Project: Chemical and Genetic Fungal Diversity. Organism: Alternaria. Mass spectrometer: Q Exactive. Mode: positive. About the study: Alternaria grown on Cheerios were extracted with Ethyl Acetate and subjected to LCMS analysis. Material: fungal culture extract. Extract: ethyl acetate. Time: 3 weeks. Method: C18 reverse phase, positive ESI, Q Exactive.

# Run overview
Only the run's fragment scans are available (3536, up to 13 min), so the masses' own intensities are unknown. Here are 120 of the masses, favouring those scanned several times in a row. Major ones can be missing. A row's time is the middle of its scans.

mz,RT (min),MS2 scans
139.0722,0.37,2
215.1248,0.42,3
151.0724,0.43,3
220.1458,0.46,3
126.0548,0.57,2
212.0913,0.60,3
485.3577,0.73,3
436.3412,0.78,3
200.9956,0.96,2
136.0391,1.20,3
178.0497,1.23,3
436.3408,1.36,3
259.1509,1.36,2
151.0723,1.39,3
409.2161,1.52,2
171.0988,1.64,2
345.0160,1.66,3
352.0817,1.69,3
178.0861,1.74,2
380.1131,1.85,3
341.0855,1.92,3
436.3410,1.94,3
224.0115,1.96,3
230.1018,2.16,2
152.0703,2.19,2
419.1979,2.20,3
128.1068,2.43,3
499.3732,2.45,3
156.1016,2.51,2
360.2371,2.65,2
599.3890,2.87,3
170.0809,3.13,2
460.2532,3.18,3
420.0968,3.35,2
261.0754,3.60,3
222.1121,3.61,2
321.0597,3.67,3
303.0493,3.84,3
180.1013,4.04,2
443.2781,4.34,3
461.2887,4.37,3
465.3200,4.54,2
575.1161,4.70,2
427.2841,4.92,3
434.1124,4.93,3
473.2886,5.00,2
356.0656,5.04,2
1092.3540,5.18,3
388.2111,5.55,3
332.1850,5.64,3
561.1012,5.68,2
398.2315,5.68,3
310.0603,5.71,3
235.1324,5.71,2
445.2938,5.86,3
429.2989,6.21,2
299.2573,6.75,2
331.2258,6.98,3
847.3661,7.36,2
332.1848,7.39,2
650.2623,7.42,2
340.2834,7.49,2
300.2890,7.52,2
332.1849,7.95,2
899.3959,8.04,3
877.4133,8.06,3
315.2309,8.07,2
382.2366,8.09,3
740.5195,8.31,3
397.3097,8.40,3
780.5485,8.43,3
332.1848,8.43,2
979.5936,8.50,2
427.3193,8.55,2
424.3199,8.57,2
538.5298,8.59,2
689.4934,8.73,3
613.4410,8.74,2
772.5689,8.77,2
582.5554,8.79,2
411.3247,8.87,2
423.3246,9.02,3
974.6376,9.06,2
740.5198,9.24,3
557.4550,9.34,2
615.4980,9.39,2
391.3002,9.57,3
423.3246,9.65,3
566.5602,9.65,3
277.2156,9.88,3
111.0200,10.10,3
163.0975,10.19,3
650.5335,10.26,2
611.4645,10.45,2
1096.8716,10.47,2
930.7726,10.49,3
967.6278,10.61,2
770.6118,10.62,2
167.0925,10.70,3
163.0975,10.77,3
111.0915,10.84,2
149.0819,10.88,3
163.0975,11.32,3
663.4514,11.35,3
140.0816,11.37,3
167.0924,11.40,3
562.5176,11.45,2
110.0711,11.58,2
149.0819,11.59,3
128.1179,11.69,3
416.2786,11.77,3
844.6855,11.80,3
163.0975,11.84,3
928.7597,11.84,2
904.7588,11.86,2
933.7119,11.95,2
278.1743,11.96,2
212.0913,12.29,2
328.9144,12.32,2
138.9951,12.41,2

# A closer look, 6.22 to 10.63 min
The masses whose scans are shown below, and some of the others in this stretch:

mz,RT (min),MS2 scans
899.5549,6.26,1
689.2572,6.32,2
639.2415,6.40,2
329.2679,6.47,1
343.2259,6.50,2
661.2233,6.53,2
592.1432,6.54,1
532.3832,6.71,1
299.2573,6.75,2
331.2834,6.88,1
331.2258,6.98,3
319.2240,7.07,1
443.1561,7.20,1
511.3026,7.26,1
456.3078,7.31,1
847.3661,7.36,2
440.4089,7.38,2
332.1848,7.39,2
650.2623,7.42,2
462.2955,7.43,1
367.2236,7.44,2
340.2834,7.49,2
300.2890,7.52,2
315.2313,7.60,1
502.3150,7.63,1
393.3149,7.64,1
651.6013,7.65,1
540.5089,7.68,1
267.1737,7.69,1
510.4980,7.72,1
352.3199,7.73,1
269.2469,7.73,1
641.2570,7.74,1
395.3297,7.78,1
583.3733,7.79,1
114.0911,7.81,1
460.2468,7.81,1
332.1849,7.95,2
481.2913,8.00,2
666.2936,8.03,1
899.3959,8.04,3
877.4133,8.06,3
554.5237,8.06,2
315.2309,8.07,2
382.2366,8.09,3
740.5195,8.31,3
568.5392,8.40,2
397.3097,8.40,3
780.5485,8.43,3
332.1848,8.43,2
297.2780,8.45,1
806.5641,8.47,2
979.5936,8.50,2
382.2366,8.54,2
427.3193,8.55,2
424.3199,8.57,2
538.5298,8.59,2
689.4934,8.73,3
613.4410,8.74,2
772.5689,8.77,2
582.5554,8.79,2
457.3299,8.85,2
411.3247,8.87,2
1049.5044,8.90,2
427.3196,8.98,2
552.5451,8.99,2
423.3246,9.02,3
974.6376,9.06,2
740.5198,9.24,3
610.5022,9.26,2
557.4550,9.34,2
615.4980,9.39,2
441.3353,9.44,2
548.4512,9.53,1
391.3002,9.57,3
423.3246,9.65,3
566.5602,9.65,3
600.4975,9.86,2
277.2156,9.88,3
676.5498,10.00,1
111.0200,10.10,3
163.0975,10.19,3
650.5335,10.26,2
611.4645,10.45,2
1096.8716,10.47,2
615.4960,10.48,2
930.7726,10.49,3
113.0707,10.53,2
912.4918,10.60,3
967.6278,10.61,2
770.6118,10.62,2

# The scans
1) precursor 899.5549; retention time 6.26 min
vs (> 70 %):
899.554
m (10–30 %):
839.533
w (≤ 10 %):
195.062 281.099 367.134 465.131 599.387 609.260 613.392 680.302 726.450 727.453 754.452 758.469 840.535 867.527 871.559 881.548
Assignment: Precursor loses CO to 871.559, CH4O to 867.527, C2H4O2 to 839.533. Formula: undetermined. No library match.

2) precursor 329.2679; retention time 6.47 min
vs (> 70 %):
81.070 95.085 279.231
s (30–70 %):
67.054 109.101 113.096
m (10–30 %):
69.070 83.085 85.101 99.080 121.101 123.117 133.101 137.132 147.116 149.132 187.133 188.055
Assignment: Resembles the [M+H]+ spectrum of FA 18:1;O2 (m/z 315.2530); the precursor differs by +CH2. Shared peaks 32, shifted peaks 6. Likely C19H36O4, observed as [M+H]+. Probably one more CH2 (methylated form or homolog); the site is not known. The formula is firmer than the structure.
Peak assignments:
67.054 = C5H7+
69.070 = C5H9+
81.070 = C6H9+
83.085 = C6H11+
85.101 = C6H13+
95.085 = C7H11+
99.080 = C6H11O+
109.101 = C8H13+
113.096 = C7H13O+
121.101 = C9H13+
123.117 = C9H15+
133.101 = C10H13+
137.132 = C10H17+
147.116 = C11H15+
149.132 = C11H17+
187.133 = C10H19O3+
279.231 = C18H31O2+

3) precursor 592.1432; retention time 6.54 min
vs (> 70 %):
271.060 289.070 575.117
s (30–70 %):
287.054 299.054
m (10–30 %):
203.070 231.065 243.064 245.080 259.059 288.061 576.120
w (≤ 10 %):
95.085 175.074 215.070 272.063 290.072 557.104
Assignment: C30H26NO12+; most likely C30H22O12 as [M+NH4]+. No structure assigned. Confidence 0.98.
Peak assignments:
95.085 = C7H11+
175.074 = C11H11O2+
203.070 = C12H11O3+
215.070 = C13H11O3+
231.065 = C13H11O4+
243.064 = C14H11O4+
245.080 = C14H13O4+
259.059 = C14H11O5+
271.060 = C15H11O5+
287.054 = C15H11O6+
289.070 = C15H13O6+
299.054 = C16H11O6+
575.117 = C30H23O12+ loss of NH3

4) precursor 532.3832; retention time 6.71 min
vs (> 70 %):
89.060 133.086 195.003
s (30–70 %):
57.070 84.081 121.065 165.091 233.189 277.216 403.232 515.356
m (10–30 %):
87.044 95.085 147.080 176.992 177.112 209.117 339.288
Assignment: Ion formula C28H54NO8+; adduct and structure open. Confidence 0.99. Likely class: Benzene and substituted derivatives.
Peak assignments:
57.070 = C4H9+
87.044 = C4H7O2+
95.085 = C7H11+
121.065 = C8H9O+
147.080 = C10H11O+
165.091 = C10H13O2+
209.117 = C12H17O3+
233.189 = C16H25O+
277.216 = C18H29O2+
339.288 = C21H39O3+
403.232 = C20H35O8+
515.356 = C28H51O8+ loss of NH3

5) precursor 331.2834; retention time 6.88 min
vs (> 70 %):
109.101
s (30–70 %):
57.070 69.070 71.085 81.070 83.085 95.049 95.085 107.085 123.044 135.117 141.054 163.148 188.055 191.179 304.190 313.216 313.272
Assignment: C19H39O4+; most likely C19H38O4 as [M+H]+. No structure assigned. Confidence 0.97.
Peak assignments:
57.070 = C4H9+
69.070 = C5H9+
71.085 = C5H11+
81.070 = C6H9+
83.085 = C6H11+
95.049 = C6H7O+
95.085 = C7H11+
107.085 = C8H11+
109.101 = C8H13+
135.117 = C10H15+
163.148 = C12H19+
313.272 = C19H37O3+ loss of H2O

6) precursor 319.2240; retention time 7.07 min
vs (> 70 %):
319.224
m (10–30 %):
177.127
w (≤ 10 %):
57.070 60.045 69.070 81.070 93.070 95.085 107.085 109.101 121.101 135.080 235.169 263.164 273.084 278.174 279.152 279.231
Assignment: Ion formula C18H32NaO3+; adduct and structure open. This ion alone may not settle the call. Confidence 0.94.
Peak assignments:
57.070 = C4H9+
69.070 = C5H9+
81.070 = C6H9+
93.070 = C7H9+
95.085 = C7H11+
107.085 = C8H11+
109.101 = C8H13+
121.101 = C9H13+
135.080 = C9H11O+
177.127 = C12H17O+
235.169 = C15H23O2+
279.231 = C18H31O2+ loss of HNaO
319.224 = C18H32NaO3+ (precursor)

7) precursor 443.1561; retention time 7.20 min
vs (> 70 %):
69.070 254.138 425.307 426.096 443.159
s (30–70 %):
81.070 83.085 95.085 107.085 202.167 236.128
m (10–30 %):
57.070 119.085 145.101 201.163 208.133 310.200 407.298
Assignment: Small ions: 145.101 C11H13+, 119.085 C9H11+, 107.085 C8H11+, 95.085 C7H11+, 83.085 C6H11+, 81.070 C6H9+, 69.070 C5H9+, 57.070 C4H9+. Formula: undetermined. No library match.

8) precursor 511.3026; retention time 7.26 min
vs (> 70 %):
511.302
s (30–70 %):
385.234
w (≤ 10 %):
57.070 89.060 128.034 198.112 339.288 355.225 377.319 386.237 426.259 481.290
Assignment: C29H44NaO6+; most likely C29H44O6 as [M+Na]+. No structure assigned. Confidence 0.95. Likely class: Steroids and steroid derivatives.
Ranked candidates for C29H44O6 [M+Na]+:
CC(C)C1=CC(=O)OC1C(O)C(C)C1CCC2C3CC(=O)C4CC(O)C(O)CC4(C)C3CCC12C: 0.34
something else: 0.66
Peak assignments:
385.234 = C22H34NaO4+
511.302 = C29H44NaO6+ (precursor)

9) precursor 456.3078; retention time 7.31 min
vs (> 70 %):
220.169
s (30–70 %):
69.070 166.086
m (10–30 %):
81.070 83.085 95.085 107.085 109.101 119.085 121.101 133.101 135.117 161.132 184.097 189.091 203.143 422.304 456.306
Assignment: Tentative composition C28H42NO4+. A better scan would help confirm this. Confidence 0.54.
Peak assignments:
69.070 = C5H9+
81.070 = C6H9+
83.085 = C6H11+
95.085 = C7H11+
107.085 = C8H11+
109.101 = C8H13+
119.085 = C9H11+
121.101 = C9H13+
133.101 = C10H13+
135.117 = C10H15+
161.132 = C12H17+
166.086 = C9H12NO2+
184.097 = C9H14NO3+
189.091 = C12H13O2+
203.143 = C14H19O+
220.169 = C14H22NO+
456.306 = C28H42NO4+ (precursor)

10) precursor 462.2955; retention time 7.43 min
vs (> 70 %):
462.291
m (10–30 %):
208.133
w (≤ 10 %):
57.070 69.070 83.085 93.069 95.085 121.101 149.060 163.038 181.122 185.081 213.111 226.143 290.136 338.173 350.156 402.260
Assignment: Small ions: 121.101 C9H13+, 95.085 C7H11+, 93.069 C7H9+, 83.085 C6H11+, 69.070 C5H9+, 57.070 C4H9+. Formula: undetermined. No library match.

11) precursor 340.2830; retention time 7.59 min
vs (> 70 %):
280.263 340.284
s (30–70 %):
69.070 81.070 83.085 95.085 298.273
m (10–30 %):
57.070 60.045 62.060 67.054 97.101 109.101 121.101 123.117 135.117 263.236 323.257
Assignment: Ion formula C20H38NO3+; adduct and structure open. Confidence 1.00.
Peak assignments:
57.070 = C4H9+
60.045 = C2H6NO+
62.060 = C2H8NO+
67.054 = C5H7+
69.070 = C5H9+
81.070 = C6H9+
83.085 = C6H11+
95.085 = C7H11+
97.101 = C7H13+
109.101 = C8H13+
121.101 = C9H13+
123.117 = C9H15+
135.117 = C10H15+
263.236 = C18H31O+ loss of C2H7NO2
280.263 = C18H34NO+ loss of C2H4O2
298.273 = C18H36NO2+ loss of C2H2O
323.257 = C20H35O3+ loss of NH3
340.284 = C20H38NO3+ (precursor)

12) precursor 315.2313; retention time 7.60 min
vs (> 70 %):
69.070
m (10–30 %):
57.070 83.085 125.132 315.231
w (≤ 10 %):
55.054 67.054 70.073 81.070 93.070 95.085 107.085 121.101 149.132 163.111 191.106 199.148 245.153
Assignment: Ion formula C21H31O2+; adduct and structure open. Confidence 1.00.
Peak assignments:
57.070 = C4H9+
69.070 = C5H9+
81.070 = C6H9+
83.085 = C6H11+
93.070 = C7H9+
95.085 = C7H11+
107.085 = C8H11+
125.132 = C9H17+
149.132 = C11H17+
191.106 = C12H15O2+
245.153 = C16H21O2+ loss of C5H10
315.231 = C21H31O2+ (precursor)

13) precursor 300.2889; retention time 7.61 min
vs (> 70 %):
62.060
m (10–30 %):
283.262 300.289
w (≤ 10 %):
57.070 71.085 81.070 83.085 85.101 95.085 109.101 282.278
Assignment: C18H37NO2, seen as [M+H]+. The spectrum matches Palmitoylethanolamide, CCCCCCCCCCCCCCCC(=O)NCCO (MSI level 2). Branching and double-bond position are not determined by this spectrum. (Carboximidic acids and derivatives).
Peak assignments:
57.070 = C4H9+
62.060 = C2H8NO+
71.085 = C5H11+
81.070 = C6H9+
83.085 = C6H11+
85.101 = C6H13+
95.085 = C7H11+
109.101 = C8H13+
282.278 = C18H36NO+ loss of H2O
283.262 = C18H35O2+ loss of NH3
300.289 = C18H38NO2+ (precursor)

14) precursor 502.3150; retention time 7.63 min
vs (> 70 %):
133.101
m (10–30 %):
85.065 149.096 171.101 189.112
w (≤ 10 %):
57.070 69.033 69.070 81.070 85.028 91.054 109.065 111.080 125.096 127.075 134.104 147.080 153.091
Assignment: Level 3: C29H40O6 | [M+NH4]+ | CCCc1ccc(C2OC(C(O)CO)C3OC(c4ccc(CCC)cc4)OC(CCC)C3O2)cc1 or isomer. (Benzenoids / Benzene and substituted derivatives).
Peak assignments:
85.065 = C5H9O+
91.054 = C7H7+
109.065 = C7H9O+
133.101 = C10H13+
147.080 = C10H11O+
149.096 = C10H13O+
153.091 = C9H13O2+
171.101 = C9H15O3+
189.112 = C9H17O4+

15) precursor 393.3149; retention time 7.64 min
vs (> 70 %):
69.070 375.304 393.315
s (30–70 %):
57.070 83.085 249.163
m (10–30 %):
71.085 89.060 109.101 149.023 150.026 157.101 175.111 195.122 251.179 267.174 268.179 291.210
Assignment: Ion formula C28H41O+; adduct and structure open. Confidence 0.96. Likely class: Steroids and steroid derivatives.
Peak assignments:
57.070 = C4H9+
69.070 = C5H9+
71.085 = C5H11+
83.085 = C6H11+
109.101 = C8H13+
157.101 = C12H13+
175.111 = C12H15O+
249.163 = C19H21+
251.179 = C19H23+
267.174 = C19H23O+
291.210 = C22H27+
375.304 = C28H39+ loss of H2O
393.315 = C28H41O+ (precursor)

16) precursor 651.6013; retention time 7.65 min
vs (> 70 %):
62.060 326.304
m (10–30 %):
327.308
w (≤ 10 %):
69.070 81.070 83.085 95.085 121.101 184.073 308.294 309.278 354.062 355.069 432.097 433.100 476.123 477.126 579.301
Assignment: Ion formula C40H79N2O4+; adduct and structure open. Confidence 1.00. Likely class: Organonitrogen compounds.
Peak assignments:
62.060 = C2H8NO+
308.294 = C20H38NO+
309.278 = C20H37O2+
326.304 = C20H40NO2+

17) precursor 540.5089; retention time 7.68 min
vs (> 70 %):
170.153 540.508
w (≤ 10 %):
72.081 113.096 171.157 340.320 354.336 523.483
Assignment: Tentative composition C32H66N3O3+. Confidence 0.61.
Peak assignments:
113.096 = C7H13O+
170.153 = C10H20NO+
354.336 = C22H44NO2+
540.508 = C32H66N3O3+ (precursor)

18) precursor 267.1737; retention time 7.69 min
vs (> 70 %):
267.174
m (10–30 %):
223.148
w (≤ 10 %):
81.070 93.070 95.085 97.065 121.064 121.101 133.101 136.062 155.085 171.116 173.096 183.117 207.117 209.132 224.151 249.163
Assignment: Ion formula C19H23O+; adduct and structure open. Confidence 0.99.
Peak assignments:
81.070 = C6H9+
95.085 = C7H11+
97.065 = C6H9O+
121.101 = C9H13+
155.085 = C12H11+
171.116 = C13H15+ loss of C6H8O
173.096 = C12H13O+ loss of C7H10
183.117 = C14H15+ loss of C5H8O
223.148 = C17H19+ loss of C2H4O
249.163 = C19H21+ loss of H2O
267.174 = C19H23O+ (precursor)

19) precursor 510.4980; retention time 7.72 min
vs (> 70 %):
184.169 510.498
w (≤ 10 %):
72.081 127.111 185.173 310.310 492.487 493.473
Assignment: C31H64N3O2+; most likely C31H63N3O2 as [M+H]+. No structure assigned. Confidence 0.98. Likely class: Fatty Acyls.
Ranked candidates for C31H63N3O2 [M+H]+:
CCCCCCCCCCCCCCCC(=O)NCCCCNCCCNC(=O)CCCCCCC (in silico): 0.20
something else: 0.80
Peak assignments:
127.111 = C8H15O+
184.169 = C11H22NO+
310.310 = C20H40NO+
510.498 = C31H64N3O2+ (precursor)

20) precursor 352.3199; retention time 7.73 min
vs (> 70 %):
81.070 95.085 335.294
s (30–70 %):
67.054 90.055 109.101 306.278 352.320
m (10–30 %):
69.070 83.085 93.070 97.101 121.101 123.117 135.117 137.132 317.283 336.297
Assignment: Ion formula C22H42NO2+; adduct and structure open. Confidence 0.92.
Peak assignments:
67.054 = C5H7+
69.070 = C5H9+
81.070 = C6H9+
83.085 = C6H11+
90.055 = C3H8NO2+
93.070 = C7H9+
95.085 = C7H11+
97.101 = C7H13+
109.101 = C8H13+
121.101 = C9H13+
123.117 = C9H15+
135.117 = C10H15+
137.132 = C10H17+
306.278 = C20H36NO+ loss of C2H6O
317.283 = C22H37O+ loss of H2O + NH3
335.294 = C22H39O2+ loss of NH3
352.320 = C22H42NO2+ (precursor)

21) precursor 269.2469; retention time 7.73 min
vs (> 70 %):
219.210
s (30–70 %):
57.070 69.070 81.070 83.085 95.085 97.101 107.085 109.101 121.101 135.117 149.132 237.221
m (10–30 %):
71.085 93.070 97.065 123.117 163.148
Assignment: Ion formula C17H33O2+; adduct and structure open. Confidence 1.00. Likely class: Fatty Acyls.
Ranked candidates for C17H34O3 [M+H-H2O]+:
methyl 7-hydroxyhexadecanoate, CCCCCCCCCC(O)CCCCCC(=O)OC: 0.07
methyl 10-hydroxyhexadecanoate, CCCCCCC(O)CCCCCCCCC(=O)OC: 0.07
methyl 8-hydroxyhexadecanoate, CCCCCCCCC(O)CCCCCCC(=O)OC: 0.06
methyl 6-hydroxyhexadecanoate, CCCCCCCCCCC(O)CCCCC(=O)OC: 0.05
methyl 9-hydroxyhexadecanoate, CCCCCCCC(O)CCCCCCCC(=O)OC: 0.03
something else: 0.72
Peak assignments:
57.070 = C4H9+
69.070 = C5H9+
71.085 = C5H11+
81.070 = C6H9+
83.085 = C6H11+
93.070 = C7H9+
95.085 = C7H11+
97.065 = C6H9O+
97.101 = C7H13+
107.085 = C8H11+
109.101 = C8H13+
121.101 = C9H13+
123.117 = C9H15+
135.117 = C10H15+
219.210 = C16H27+
237.221 = C16H29O+ loss of CH4O

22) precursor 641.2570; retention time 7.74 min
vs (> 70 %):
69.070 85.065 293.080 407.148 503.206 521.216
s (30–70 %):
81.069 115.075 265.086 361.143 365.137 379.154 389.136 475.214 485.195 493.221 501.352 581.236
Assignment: C34H41O12+; most likely C34H40O12 as [M+H]+. No structure assigned. Confidence 0.91.
Ranked candidates for C34H40O12 [M+H]+:
Cochliodone J, CC(=O)OC1(C)C(=O)C2=C(CC3(CCCC(C)O3)OC2)C(=C2C(=O)C(C)(OC(C)=O)C(=O)C3=C2CC2(CCCC(C)O2)OC3)C1=O: 0.35
CC(=O)OC1(C)C(=O)C2=COC(CCCC(C)O)=CC2=C(C2=C3CC4(CCCC(C)O4)OC=C3C(O)C(C)(OC(C)=O)C2=O)C1=O (in silico): 0.03
something else: 0.62
Peak assignments:
69.070 = C5H9+
81.069 = C6H9+
85.065 = C5H9O+
115.075 = C6H11O2+
265.086 = C17H13O3+
293.080 = C18H13O4+
361.143 = C23H21O4+
365.137 = C22H21O5+
379.154 = C23H23O5+
407.148 = C24H23O6+
493.221 = C29H33O7+
503.206 = C30H31O7+
521.216 = C30H33O8+
581.236 = C32H37O10+ loss of C2H4O2

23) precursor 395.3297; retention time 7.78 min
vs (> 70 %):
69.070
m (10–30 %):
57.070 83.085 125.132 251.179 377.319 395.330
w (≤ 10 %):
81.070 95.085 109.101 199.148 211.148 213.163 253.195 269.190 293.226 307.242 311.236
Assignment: Ion formula C28H43O+; adduct and structure open. Confidence 1.00. Likely class: Steroids and steroid derivatives.
Peak assignments:
57.070 = C4H9+
69.070 = C5H9+
81.070 = C6H9+
83.085 = C6H11+
95.085 = C7H11+
109.101 = C8H13+
125.132 = C9H17+
199.148 = C15H19+
211.148 = C16H19+
213.163 = C16H21+
251.179 = C19H23+
253.195 = C19H25+
269.190 = C19H25O+
293.226 = C22H29+
307.242 = C23H31+ loss of C5H12O
311.236 = C22H31O+ loss of C6H12
377.319 = C28H41+ loss of H2O
395.330 = C28H43O+ (precursor)

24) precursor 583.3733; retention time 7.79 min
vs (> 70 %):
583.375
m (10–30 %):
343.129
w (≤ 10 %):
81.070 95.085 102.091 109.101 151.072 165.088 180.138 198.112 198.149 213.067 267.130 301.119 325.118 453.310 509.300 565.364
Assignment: C29H56N2NaO6S+; most likely C29H56N2O6S as [M+Na]+. No structure assigned. Confidence 0.96.
Ranked candidates for C29H56N2O6S [M+Na]+:
CCCCCCCCCCCCCCCC(O)CC(=O)SCCNC(=O)CCNC(=O)C(O)C(C)(C)CO (in silico): 0.22
something else: 0.78
Peak assignments:
81.070 = C6H9+
95.085 = C7H11+
102.091 = C5H12NO+
109.101 = C8H13+
165.088 = C8H14NaO2+
180.138 = C11H18NO+
198.112 = C10H16NO3+
198.149 = C11H20NO2+
267.130 = C11H20N2NaO4+
325.118 = C13H22N2NaO4S+
343.129 = C13H24N2NaO5S+
453.310 = C23H46N2NaO3S+
509.300 = C25H46N2NaO5S+ loss of C4H10O
565.364 = C29H54N2NaO5S+ loss of H2O
583.375 = C29H56N2NaO6S+ (precursor)

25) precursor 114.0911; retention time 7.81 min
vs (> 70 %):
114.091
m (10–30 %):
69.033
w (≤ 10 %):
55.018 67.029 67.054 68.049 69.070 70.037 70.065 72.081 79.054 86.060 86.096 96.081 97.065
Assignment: Ion formula C6H12NO+; adduct and structure open. Confidence 1.00.
Peak assignments:
55.018 = C3H3O+ loss of C3H9N
67.054 = C5H7+ loss of CH5NO
68.049 = C4H6N+ loss of C2H6O
69.033 = C4H5O+ loss of C2H7N
69.070 = C5H9+ loss of CH3NO
70.065 = C4H8N+ loss of C2H4O
72.081 = C4H10N+ loss of C2H2O
79.054 = C6H7+ loss of H2O + NH3
86.060 = C4H8NO+ loss of C2H4
86.096 = C5H12N+ loss of CO
96.081 = C6H10N+ loss of H2O
97.065 = C6H9O+ loss of NH3
114.091 = C6H12NO+ (precursor)

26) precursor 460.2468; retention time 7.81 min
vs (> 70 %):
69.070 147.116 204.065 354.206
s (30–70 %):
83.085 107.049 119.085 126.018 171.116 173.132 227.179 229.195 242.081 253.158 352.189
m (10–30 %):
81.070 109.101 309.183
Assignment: Ion formula C29H34NO4+; adduct and structure open. Confidence 0.93.
Peak assignments:
69.070 = C5H9+
81.070 = C6H9+
83.085 = C6H11+
107.049 = C7H7O+
109.101 = C8H13+
119.085 = C9H11+
126.018 = C5H4NO3+
147.116 = C11H15+
171.116 = C13H15+
173.132 = C13H17+
204.065 = C11H10NO3+
227.179 = C17H23+
229.195 = C17H25+
242.081 = C14H12NO3+
253.158 = C18H21O+
309.183 = C21H25O2+
352.189 = C22H26NO3+
354.206 = C22H28NO3+

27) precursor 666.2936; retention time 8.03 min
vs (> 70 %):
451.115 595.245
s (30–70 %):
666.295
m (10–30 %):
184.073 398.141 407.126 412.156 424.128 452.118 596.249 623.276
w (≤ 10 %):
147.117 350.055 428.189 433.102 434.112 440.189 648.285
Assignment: Ion C35H37FN9O4+; neutral C35H36FN9O4, RDBE 22; structure open.
Peak assignments:
147.117 = C11H15+
451.115 = C24H15N6O4+
595.245 = C33H32FN6O4+ loss of C2H5N3
648.285 = C35H35FN9O3+ loss of H2O
666.295 = C35H37FN9O4+ (precursor)

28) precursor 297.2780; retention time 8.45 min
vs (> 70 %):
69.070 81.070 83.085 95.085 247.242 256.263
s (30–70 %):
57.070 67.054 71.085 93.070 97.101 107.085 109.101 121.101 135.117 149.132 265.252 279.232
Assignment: Ion formula C19H37O2+; adduct and structure open. Confidence 1.00. Likely class: Fatty Acyls.
Peak assignments:
57.070 = C4H9+
67.054 = C5H7+
69.070 = C5H9+
71.085 = C5H11+
81.070 = C6H9+
83.085 = C6H11+
93.070 = C7H9+
95.085 = C7H11+
97.101 = C7H13+
107.085 = C8H11+
109.101 = C8H13+
121.101 = C9H13+
135.117 = C10H15+
149.132 = C11H17+
247.242 = C18H31+
265.252 = C18H33O+ loss of CH4O

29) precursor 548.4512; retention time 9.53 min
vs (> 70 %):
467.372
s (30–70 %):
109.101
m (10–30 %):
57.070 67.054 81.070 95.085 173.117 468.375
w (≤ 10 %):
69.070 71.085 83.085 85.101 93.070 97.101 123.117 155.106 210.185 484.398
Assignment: C30H62NO7+; most likely C30H58O7 as [M+NH4]+. No structure assigned. Confidence 0.94.
Peak assignments:
57.070 = C4H9+
67.054 = C5H7+
69.070 = C5H9+
71.085 = C5H11+
81.070 = C6H9+
83.085 = C6H11+
85.101 = C6H13+
95.085 = C7H11+
97.101 = C7H13+
109.101 = C8H13+
155.106 = C9H15O2+
173.117 = C9H17O3+
210.185 = C13H24NO+
467.372 = C28H51O5+
484.398 = C28H54NO5+

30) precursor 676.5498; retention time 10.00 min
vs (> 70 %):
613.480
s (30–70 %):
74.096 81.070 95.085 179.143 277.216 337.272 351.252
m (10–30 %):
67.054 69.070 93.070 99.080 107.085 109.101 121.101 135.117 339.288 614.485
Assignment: Formula only (level 4): ion C41H74NO6+; adduct uncertain.
Peak assignments:
67.054 = C5H7+
69.070 = C5H9+
81.070 = C6H9+
93.070 = C7H9+
95.085 = C7H11+
99.080 = C6H11O+
107.085 = C8H11+
109.101 = C8H13+
121.101 = C9H13+
135.117 = C10H15+
179.143 = C12H19O+
277.216 = C18H29O2+
337.272 = C21H37O3+
339.288 = C21H39O3+
351.252 = C21H35O4+
613.480 = C39H65O5+

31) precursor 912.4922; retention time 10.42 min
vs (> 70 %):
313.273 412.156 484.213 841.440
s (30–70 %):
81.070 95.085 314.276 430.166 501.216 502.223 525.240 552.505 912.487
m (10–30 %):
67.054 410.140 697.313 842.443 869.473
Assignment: Small ions: 95.085 C7H11+, 81.070 C6H9+, 67.054 C5H7+. Formula: undetermined. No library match.

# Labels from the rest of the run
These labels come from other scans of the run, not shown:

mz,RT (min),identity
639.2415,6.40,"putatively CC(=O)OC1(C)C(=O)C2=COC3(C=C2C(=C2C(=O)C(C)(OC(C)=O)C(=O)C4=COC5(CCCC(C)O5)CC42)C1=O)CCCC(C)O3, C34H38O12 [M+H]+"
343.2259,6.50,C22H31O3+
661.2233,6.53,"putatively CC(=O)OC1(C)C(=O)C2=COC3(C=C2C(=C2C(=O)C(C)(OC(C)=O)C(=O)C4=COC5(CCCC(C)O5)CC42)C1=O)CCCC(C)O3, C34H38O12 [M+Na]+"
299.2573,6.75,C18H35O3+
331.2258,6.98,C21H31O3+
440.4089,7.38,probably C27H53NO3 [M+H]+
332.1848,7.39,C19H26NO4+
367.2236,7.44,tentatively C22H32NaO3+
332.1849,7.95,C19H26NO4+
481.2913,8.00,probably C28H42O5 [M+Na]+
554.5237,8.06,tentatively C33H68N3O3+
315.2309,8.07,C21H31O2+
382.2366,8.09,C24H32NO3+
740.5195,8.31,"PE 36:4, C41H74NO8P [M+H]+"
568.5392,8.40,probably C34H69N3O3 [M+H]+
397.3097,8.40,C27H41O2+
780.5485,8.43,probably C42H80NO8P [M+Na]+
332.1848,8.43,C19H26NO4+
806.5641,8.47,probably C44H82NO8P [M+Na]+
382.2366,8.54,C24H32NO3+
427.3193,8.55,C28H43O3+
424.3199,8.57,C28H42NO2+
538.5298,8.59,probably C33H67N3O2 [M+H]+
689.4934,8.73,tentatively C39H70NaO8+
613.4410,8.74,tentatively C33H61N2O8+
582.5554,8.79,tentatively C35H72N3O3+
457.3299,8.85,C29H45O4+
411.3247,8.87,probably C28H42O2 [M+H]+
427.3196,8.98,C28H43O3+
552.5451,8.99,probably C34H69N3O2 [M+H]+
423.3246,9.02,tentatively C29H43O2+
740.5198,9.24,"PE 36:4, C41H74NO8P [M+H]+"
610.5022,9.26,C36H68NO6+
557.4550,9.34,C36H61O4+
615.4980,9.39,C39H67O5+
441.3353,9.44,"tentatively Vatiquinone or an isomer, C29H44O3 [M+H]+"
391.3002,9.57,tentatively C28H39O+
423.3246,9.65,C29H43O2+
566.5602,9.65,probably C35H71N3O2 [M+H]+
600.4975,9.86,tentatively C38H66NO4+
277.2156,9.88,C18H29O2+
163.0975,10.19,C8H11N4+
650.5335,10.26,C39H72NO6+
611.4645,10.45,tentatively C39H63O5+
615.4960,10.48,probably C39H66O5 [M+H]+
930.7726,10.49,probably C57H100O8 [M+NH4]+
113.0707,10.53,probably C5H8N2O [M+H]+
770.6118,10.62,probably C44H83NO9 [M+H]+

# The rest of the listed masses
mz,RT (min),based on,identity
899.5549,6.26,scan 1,not assigned
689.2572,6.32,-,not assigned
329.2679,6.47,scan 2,probably C19H36O4 [M+H]+
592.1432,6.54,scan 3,probably C30H22O12 [M+NH4]+
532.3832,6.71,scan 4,C28H54NO8+
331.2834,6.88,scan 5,probably C19H38O4 [M+H]+
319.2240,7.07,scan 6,probably C18H32NaO3+
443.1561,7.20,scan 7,not assigned
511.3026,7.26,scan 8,probably C29H44O6 [M+Na]+
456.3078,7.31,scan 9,tentatively C28H42NO4+
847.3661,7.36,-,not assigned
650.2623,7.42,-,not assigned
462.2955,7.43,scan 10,not assigned
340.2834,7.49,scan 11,C20H38NO3+
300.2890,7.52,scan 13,"putatively Palmitoylethanolamide or an isomer, C18H37NO2 [M+H]+"
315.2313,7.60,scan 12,C21H31O2+
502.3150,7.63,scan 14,"tentatively CCCc1ccc(C2OC(C(O)CO)C3OC(c4ccc(CCC)cc4)OC(CCC)C3O2)cc1 or an isomer, C29H40O6 [M+NH4]+"
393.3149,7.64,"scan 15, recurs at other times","C28H41O+ (perhaps background, or a peak's tail)"
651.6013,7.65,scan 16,C40H79N2O4+
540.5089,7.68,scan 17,tentatively C32H66N3O3+
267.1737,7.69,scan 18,C19H23O+
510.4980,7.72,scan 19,probably C31H63N3O2 [M+H]+
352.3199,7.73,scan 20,C22H42NO2+
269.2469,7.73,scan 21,C17H33O2+
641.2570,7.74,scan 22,probably C34H40O12 [M+H]+
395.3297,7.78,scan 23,C28H43O+
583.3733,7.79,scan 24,probably C29H56N2O6S [M+Na]+
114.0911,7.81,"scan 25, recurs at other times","C6H12NO+ (perhaps background, or a peak's tail)"
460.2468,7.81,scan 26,C29H34NO4+
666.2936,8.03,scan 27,C35H37FN9O4+
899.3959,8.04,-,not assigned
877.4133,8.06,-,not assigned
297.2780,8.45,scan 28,C19H37O2+
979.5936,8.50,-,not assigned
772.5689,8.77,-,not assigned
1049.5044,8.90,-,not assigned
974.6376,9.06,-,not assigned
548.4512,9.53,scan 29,probably C30H58O7 [M+NH4]+
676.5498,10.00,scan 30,C41H74NO6+
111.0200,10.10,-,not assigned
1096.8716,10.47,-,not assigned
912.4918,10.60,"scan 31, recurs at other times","not assigned (perhaps background, or a peak's tail)"
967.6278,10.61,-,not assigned